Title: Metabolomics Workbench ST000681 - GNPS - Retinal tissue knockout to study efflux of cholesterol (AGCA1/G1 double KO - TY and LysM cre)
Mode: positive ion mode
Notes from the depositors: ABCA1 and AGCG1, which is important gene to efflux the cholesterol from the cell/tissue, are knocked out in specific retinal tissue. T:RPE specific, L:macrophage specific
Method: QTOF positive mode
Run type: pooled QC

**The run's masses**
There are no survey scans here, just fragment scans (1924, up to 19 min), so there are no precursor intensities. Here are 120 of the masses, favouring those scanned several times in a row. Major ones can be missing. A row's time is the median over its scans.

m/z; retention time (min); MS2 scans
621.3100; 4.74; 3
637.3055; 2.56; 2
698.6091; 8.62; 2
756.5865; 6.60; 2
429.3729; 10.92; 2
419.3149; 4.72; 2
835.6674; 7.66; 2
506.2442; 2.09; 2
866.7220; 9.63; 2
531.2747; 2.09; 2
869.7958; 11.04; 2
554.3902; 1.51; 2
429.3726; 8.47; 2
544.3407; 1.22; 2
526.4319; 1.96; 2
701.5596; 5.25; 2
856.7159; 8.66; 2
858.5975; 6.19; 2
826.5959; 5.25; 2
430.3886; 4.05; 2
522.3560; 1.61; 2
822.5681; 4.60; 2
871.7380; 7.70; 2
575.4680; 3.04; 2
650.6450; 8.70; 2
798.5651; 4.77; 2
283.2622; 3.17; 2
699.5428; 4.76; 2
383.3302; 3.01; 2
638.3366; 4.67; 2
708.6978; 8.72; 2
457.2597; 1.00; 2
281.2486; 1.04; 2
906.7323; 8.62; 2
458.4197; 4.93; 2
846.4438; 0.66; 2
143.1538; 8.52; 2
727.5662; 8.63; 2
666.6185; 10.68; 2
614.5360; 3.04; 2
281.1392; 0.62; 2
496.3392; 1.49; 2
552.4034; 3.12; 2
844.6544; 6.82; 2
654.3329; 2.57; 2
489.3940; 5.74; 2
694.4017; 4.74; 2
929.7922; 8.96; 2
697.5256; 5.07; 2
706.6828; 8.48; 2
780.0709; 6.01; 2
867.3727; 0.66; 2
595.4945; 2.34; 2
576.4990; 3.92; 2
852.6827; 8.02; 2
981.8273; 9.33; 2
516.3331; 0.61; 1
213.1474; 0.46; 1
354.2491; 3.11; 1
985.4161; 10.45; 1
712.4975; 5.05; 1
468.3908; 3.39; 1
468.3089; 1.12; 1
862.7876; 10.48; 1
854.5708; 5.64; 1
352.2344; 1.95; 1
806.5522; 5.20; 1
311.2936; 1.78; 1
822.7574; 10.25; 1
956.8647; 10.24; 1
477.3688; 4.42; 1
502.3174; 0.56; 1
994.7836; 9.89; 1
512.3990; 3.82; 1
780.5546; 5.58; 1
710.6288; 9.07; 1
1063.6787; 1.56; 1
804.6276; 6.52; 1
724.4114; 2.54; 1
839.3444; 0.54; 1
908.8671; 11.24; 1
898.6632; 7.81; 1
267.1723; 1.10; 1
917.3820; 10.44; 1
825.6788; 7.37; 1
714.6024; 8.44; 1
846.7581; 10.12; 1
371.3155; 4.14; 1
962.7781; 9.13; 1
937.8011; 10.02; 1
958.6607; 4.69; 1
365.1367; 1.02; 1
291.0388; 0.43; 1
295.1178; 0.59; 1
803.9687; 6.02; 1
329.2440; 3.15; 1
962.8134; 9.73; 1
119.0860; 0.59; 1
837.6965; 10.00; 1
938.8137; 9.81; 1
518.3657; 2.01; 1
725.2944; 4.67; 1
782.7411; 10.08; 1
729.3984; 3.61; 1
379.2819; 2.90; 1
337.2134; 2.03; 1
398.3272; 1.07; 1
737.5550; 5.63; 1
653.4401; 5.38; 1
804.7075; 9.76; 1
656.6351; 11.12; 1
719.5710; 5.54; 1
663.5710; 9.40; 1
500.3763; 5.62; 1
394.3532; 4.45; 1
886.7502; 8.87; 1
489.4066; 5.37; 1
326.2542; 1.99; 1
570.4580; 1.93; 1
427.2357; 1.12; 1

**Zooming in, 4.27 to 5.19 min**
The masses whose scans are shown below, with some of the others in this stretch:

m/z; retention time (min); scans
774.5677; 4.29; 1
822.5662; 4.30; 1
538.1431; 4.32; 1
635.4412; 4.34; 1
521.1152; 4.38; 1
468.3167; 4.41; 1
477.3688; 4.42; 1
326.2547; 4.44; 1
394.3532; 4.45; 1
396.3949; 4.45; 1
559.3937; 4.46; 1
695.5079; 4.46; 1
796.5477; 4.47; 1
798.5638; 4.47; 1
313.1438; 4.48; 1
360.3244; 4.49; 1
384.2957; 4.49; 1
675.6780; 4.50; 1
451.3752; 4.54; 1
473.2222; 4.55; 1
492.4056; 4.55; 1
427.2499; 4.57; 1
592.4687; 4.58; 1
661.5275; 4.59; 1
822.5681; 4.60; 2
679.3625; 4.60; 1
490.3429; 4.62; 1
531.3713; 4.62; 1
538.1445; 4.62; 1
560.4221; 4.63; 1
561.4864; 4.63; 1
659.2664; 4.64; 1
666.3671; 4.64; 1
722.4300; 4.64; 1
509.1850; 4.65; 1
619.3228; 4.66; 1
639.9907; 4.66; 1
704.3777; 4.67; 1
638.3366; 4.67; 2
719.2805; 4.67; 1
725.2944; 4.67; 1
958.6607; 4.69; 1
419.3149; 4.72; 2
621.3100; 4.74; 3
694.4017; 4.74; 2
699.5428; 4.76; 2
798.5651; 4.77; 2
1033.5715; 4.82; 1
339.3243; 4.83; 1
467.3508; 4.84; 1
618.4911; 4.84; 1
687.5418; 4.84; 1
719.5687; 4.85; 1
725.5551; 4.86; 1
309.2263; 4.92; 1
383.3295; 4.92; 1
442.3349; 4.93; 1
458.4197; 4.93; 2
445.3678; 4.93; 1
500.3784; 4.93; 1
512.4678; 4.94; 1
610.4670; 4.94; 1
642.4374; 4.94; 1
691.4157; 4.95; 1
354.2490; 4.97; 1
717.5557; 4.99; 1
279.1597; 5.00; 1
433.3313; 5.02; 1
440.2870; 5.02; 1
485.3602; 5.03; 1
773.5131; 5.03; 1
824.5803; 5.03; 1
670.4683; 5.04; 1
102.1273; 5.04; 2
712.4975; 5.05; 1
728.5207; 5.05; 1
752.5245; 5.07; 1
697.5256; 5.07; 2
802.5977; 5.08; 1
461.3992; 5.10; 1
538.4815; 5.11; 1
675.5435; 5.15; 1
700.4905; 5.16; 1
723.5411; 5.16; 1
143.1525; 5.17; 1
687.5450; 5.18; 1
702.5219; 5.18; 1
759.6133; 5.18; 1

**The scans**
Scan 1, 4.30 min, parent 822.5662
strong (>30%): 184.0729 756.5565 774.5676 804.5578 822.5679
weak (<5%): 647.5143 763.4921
Likely the lipid PC 38:6;O (C46H80NO9P, [M+H]+). Estimated probability 0.85.
Peak formulas, by exact mass:
184.0729 C5H15NO4P+
756.5565 C42H79NO8P+ loss of C4H2O
804.5578 C46H79NO8P+ loss of H2O
822.5679 precursor

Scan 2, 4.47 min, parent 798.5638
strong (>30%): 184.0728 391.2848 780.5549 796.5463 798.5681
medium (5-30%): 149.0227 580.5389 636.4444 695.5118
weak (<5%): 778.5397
Likely formula C44H80NO9P ([M+H]+, ion C44H81NO9P+). Estimated probability 0.83. Class: Glycerophospholipids. This scan alone may not settle the call.
Peak formulas, by exact mass:
149.0227 C8H5O3+
184.0728 C5H15NO4P+
391.2848 C24H39O4+
780.5549 C44H79NO8P+ loss of H2O
798.5681 precursor

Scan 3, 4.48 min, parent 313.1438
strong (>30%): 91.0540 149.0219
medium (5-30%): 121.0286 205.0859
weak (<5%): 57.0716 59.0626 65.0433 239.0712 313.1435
The ion is C19H21O4+.

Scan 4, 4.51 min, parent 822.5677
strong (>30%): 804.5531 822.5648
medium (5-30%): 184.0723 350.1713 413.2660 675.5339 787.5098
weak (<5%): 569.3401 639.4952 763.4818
Likely the lipid PC 38:6;O (C46H80NO9P, [M+H]+). Estimated probability 0.84.
Peak formulas, by exact mass:
184.0723 C5H15NO4P+
350.1713 C15H29NO6P+
804.5531 C46H79NO8P+ loss of H2O
822.5648 precursor

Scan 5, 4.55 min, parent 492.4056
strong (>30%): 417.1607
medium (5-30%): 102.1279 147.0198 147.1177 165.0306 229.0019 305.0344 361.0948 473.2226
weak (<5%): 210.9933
Low-mass fragments fit 147.1177 C11H15+, 102.1279 C6H16N+.

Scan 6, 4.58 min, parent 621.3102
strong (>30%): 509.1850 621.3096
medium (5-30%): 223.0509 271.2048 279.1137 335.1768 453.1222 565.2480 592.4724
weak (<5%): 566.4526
Likely formula C33H50O7P2 ([M+H]+, ion C33H51O7P2+). Estimated probability 0.92.
Peak formulas, by exact mass:
223.0509 C11H12O3P+
271.2048 C19H27O+
453.1222 C21H27O7P2+
509.1850 C25H35O7P2+
565.2480 C29H43O7P2+ loss of C4H8
621.3096 precursor

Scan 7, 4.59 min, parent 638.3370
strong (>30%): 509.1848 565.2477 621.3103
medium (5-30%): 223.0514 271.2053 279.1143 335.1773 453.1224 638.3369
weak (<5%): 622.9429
Comes out with scan 6, and the two masses fit one molecule, C33H50O7P2, as [M+H]+ there and [M+NH4]+ here. The ion is then C33H54NO7P2+.
Possible structures for C33H50O7P2 [M+NH4]+ (probability):
CC(C)(C)c1ccc(OP2OCC3(CO2)COP(=O)(Oc2ccc(C(C)(C)C)cc2C(C)(C)C)OC3)c(C(C)(C)C)c1: 39%
other: 61%
Peak formulas, by exact mass:
223.0514 C11H12O3P+
271.2053 C19H27O+
453.1224 C21H27O7P2+
509.1848 C25H35O7P2+
565.2477 C29H43O7P2+ loss of C4H11N
621.3103 C33H51O7P2+ loss of NH3
638.3369 precursor

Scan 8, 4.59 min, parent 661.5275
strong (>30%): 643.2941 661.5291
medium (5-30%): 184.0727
The ion is C36H74N2O6P+. This scan alone may not settle the call. Some main peaks are unassigned, so the spectrum may be mixed.

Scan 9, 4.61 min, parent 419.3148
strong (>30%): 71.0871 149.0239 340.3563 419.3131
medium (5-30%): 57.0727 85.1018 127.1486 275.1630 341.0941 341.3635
Tentative composition C26H43O4+. This scan alone may not settle the call.

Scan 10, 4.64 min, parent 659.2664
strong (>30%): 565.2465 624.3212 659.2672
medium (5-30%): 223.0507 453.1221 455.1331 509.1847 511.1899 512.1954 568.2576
Tentative composition C33H50KO7P2+. This ion alone may not settle the call.

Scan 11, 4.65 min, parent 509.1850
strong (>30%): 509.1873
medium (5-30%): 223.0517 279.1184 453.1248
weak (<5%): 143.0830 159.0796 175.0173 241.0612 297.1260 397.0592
Likely metal adduct ion. Estimated probability 0.66.

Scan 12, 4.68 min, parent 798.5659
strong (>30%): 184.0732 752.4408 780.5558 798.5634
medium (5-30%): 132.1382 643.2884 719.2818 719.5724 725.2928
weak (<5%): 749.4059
A weak lead: PC 36:4;O, C44H80NO9P, [M+H]+. Estimated probability 0.56.
Peak formulas, by exact mass:
132.1382 C7H18NO+
184.0732 C5H15NO4P+
780.5558 C44H79NO8P+ loss of H2O
798.5634 precursor

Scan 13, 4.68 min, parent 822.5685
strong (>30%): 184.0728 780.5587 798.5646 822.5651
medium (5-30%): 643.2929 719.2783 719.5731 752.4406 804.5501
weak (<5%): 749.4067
The ion is C46H81NO9P+.

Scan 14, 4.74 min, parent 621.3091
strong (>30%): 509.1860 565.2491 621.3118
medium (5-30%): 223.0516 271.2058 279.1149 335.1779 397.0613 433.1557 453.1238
Likely formula C33H50O7P2 ([M+H]+, ion C33H51O7P2+). Estimated probability 0.95. Class: Benzene and substituted derivatives.
Peak formulas, by exact mass:
223.0516 C11H12O3P+
271.2058 C19H27O+
397.0613 C17H19O7P2+
433.1557 C19H31O7P2+
453.1238 C21H27O7P2+
509.1860 C25H35O7P2+
565.2491 C29H43O7P2+ loss of C4H8
621.3118 precursor

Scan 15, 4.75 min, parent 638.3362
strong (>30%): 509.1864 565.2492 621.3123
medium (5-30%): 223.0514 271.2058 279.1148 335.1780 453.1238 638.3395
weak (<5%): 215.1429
Appears at about the same time as scan 6, and the two masses fit one molecule, C33H50O7P2, as [M+H]+ there and [M+NH4]+ here. The ion is then C33H54NO7P2+.
Possible structures for C33H50O7P2 [M+NH4]+ (probability):
CC(C)(C)c1ccc(OP2OCC3(CO2)COP(=O)(Oc2ccc(C(C)(C)C)cc2C(C)(C)C)OC3)c(C(C)(C)C)c1: 39%
other: 61%
Peak formulas, by exact mass:
215.1429 C15H19O+
223.0514 C11H12O3P+
271.2058 C19H27O+
453.1238 C21H27O7P2+
509.1864 C25H35O7P2+
565.2492 C29H43O7P2+ loss of C4H11N
621.3123 C33H51O7P2+ loss of NH3
638.3395 precursor

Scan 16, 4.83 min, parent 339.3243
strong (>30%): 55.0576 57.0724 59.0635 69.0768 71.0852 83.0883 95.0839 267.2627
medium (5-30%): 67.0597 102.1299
Low-mass fragments fit 71.0852 C5H11+.

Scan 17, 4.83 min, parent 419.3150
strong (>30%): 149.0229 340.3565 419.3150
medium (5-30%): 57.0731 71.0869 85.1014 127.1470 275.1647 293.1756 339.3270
Tentative composition C26H43O4+.

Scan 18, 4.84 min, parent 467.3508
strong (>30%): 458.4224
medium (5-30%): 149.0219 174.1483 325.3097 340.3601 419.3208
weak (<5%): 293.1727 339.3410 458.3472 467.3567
Tentative composition C29H48NaO3+. This ion alone may not settle the call. Some main peaks are unassigned, so the spectrum may be mixed.

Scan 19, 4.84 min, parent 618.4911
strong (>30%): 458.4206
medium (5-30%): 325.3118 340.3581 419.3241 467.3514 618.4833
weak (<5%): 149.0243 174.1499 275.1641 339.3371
Ranked ion formulas (unconfirmed): C34H69NO6P+, score 0.10.

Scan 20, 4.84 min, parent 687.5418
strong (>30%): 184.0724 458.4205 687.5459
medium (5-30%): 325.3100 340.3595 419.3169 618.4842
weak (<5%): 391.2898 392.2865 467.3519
Lipid: SM 33:2;O2 (C38H75N2O6P, [M+H]+). Sum composition; the individual chains are not resolved.
Peak formulas, by exact mass:
184.0724 C5H15NO4P+
325.3100 C21H41O2+
618.4842 C34H69NO6P+ loss of C4H7N
687.5459 precursor

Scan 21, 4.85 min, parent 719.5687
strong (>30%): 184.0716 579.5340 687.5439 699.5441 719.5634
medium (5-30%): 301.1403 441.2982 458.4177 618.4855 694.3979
Ranked ion formulas (unconfirmed): C39H80N2O7P+, score 0.09.

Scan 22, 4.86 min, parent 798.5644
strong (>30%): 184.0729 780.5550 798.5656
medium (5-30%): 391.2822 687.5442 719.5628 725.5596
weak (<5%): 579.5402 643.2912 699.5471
Likely formula C44H80NO9P ([M+H]+, ion C44H81NO9P+). Estimated probability 0.88.
Peak formulas, by exact mass:
184.0729 C5H15NO4P+
391.2822 C24H39O4+
780.5550 C44H79NO8P+ loss of H2O
798.5656 precursor

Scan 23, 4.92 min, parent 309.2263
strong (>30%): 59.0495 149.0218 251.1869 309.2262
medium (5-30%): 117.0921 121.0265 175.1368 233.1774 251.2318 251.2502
Tentative composition C15H33O6+. This spectrum alone may not be enough to confirm it. Some main peaks are unassigned, so the spectrum may be mixed.

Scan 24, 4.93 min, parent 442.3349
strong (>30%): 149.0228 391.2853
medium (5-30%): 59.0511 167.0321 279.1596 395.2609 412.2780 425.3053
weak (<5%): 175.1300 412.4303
Tentative composition C25H48NO3S+. This scan alone may not settle the call.

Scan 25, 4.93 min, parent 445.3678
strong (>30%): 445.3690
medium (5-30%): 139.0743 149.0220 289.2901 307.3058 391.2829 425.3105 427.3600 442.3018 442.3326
The ion is C29H49O3+. This scan alone may not settle the call.

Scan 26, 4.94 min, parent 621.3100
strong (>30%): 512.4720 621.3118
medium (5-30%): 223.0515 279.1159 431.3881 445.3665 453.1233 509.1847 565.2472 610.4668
Tentative composition C33H51O7P2+. This scan alone may not settle the call. Estimated probability 0.68.
Possible structures for C33H50O7P2 [M+H]+ (probability):
CC(C)(C)c1ccc(OP2OCC3(CO2)COP(=O)(Oc2ccc(C(C)(C)C)cc2C(C)(C)C)OC3)c(C(C)(C)C)c1: 22%
other: 78%
Peak formulas, by exact mass:
223.0515 C11H12O3P+
445.3665 C29H49O3+
453.1233 C21H27O7P2+
509.1847 C25H35O7P2+
565.2472 C29H43O7P2+ loss of C4H8
621.3118 precursor

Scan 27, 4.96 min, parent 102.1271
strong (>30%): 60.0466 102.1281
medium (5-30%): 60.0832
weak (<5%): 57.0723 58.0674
Tentative composition C6H16N+. Some main peaks are unassigned, so the spectrum may be mixed.

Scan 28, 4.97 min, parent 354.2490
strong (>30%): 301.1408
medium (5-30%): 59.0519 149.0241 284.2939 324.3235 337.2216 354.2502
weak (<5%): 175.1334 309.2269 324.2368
Tentative composition C16H36NO7+. This spectrum alone may not be enough to confirm it. Some main peaks are unassigned, so the spectrum may be mixed.

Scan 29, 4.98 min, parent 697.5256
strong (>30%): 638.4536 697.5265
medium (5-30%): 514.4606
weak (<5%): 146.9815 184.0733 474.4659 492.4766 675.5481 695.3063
Lipid SM 32:1;O2 (C37H75N2O6P, [M+Na]+); chains and positions are not fixed. Estimated probability 0.95.
Peak formulas, by exact mass:
638.4536 C34H66NNaO6P+ loss of C3H9N
697.5265 precursor

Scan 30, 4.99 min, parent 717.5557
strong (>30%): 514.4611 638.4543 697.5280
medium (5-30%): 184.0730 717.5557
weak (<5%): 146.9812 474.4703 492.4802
Tentative composition C39H78N2O7P+. This scan alone may not settle the call.

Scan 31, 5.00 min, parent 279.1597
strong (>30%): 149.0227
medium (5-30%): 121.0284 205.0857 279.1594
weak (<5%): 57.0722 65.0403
[M+H]+ of C16H22O4; a weak lead is Dibutyl phthalate, CCCCOC(=O)c1ccccc1C(=O)OCCCC or something close to it. Estimated probability 0.52.
Peak formulas, by exact mass:
121.0284 C7H5O2+
149.0227 C8H5O3+
205.0857 C12H13O3+ loss of C4H10O
279.1594 precursor

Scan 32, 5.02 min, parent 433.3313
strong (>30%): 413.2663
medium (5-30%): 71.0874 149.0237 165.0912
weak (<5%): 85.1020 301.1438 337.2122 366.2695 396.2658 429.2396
Tentative composition C27H45O4+. This spectrum alone may not be enough to confirm it. Some main peaks are unassigned, so the spectrum may be mixed.

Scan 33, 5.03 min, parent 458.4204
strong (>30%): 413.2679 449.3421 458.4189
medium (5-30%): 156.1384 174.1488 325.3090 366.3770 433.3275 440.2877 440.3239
Tentative composition C27H56NO4+. Some main peaks are unassigned, so the spectrum may be mixed.

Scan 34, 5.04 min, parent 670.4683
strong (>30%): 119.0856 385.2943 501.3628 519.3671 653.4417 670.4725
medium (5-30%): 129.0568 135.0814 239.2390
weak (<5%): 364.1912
Neutral losses: NH3 to 653.4417. Ranked ion formulas (unconfirmed): C40H64NO7+, score 0.64. Assuming C40H64NO7+: assigned product ions: 653.4417 C40H61O7+, 519.3671 C31H51O6+, 385.2943 C22H41O5+, 364.1912 C23H26NO3+, 135.0814 C9H11O+, 119.0856 C9H11+.

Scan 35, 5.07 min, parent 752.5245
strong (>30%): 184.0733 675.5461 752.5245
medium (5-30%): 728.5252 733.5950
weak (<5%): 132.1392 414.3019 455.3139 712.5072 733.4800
Tentative composition C42H75NO8P+.

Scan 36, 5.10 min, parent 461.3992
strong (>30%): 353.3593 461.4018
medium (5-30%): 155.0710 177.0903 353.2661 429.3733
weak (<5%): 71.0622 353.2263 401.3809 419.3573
The ion is C30H53O3+. This scan alone may not settle the call. Some main peaks are unassigned, so the spectrum may be mixed.

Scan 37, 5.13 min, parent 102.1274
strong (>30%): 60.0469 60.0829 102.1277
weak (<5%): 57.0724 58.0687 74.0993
Tentative composition C6H16N+.

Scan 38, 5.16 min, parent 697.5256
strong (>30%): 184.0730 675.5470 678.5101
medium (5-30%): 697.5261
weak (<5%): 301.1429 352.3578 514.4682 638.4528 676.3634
Likely the lipid SM 32:1;O2 (C37H75N2O6P, [M+Na]+). This scan alone may not settle the call. Estimated probability 0.84.

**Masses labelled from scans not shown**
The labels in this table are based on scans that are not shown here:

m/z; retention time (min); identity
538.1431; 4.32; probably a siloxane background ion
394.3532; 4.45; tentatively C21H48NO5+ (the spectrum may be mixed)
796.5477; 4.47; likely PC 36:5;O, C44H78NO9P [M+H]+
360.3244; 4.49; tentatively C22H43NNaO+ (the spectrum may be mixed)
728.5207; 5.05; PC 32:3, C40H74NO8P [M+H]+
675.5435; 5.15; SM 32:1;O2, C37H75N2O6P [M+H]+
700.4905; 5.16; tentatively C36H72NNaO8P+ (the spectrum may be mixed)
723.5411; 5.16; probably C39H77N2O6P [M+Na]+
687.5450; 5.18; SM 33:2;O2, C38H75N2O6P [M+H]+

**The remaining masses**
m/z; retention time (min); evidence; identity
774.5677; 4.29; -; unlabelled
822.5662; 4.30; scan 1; likely PC 38:6;O, C46H80NO9P [M+H]+
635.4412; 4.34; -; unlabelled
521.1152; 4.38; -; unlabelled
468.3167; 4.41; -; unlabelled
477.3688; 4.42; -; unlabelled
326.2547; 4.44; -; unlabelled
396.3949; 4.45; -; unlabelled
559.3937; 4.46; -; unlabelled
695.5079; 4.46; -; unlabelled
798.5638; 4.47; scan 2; probably C44H80NO9P [M+H]+
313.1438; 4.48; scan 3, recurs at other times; probably C19H21O4+ (perhaps background, or a peak's tail)
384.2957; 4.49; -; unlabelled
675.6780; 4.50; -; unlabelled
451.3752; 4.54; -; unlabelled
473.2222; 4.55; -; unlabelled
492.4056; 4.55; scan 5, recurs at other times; unlabelled (perhaps background, or a peak's tail)
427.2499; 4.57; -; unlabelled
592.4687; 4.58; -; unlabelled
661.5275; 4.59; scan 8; probably C36H74N2O6P+ (the spectrum may be mixed)
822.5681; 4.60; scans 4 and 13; likely PC 38:6;O, C46H80NO9P [M+H]+
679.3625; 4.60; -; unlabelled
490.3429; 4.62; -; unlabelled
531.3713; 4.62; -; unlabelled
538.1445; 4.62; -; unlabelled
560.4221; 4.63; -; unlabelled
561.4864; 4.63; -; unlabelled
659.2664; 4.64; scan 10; tentatively C33H50KO7P2+
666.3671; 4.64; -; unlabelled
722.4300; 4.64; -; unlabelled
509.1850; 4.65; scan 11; probably a metal adduct ion
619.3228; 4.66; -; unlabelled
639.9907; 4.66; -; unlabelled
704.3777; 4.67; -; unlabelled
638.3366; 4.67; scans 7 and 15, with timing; probably [M+NH4]+ of the molecule that gives 621.3100 (C33H50O7P2)
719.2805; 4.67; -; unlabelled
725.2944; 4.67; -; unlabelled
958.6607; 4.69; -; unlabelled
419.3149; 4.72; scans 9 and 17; tentatively C26H43O4+
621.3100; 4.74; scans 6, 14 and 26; probably C33H50O7P2 [M+H]+
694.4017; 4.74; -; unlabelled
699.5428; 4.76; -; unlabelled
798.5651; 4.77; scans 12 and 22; tentatively PC 36:4;O, C44H80NO9P [M+H]+
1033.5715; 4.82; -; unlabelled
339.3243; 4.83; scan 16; unlabelled
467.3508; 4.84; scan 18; tentatively C29H48NaO3+ (the spectrum may be mixed)
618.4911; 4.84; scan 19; unlabelled
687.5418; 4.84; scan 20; SM 33:2;O2, C38H75N2O6P [M+H]+
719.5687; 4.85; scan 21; unlabelled
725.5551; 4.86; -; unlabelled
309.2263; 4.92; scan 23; tentatively C15H33O6+ (the spectrum may be mixed)
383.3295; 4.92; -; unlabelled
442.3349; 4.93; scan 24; tentatively C25H48NO3S+
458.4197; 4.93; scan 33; tentatively C27H56NO4+ (the spectrum may be mixed)
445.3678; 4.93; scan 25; probably C29H49O3+
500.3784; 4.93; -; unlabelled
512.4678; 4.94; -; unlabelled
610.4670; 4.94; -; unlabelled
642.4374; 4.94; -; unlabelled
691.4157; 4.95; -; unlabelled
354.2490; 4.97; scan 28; tentatively C16H36NO7+ (the spectrum may be mixed)
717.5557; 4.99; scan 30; tentatively C39H78N2O7P+
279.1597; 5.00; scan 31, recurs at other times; tentatively Dibutyl phthalate or an isomer, C16H22O4 [M+H]+, usually a lab contaminant (perhaps background, or a peak's tail)
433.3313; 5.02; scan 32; tentatively C27H45O4+ (the spectrum may be mixed)
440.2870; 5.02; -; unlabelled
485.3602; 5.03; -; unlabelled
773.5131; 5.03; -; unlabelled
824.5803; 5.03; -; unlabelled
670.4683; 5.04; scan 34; unlabelled
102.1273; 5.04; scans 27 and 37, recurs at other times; tentatively C6H16N+ (the spectrum may be mixed) (perhaps background, or a peak's tail)
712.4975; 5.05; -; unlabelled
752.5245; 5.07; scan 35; tentatively C42H75NO8P+
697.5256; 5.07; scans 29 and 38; SM 32:1;O2, C37H75N2O6P [M+Na]+
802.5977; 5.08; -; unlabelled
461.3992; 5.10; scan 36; probably C30H53O3+ (the spectrum may be mixed)
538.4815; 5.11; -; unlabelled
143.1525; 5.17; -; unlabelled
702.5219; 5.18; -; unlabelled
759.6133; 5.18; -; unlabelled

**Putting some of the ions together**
- At 4.74 min, 2 masses probably come from one molecule, C33H50O7P2: 621.3100 [M+H]+ and 638.3366 [M+NH4]+.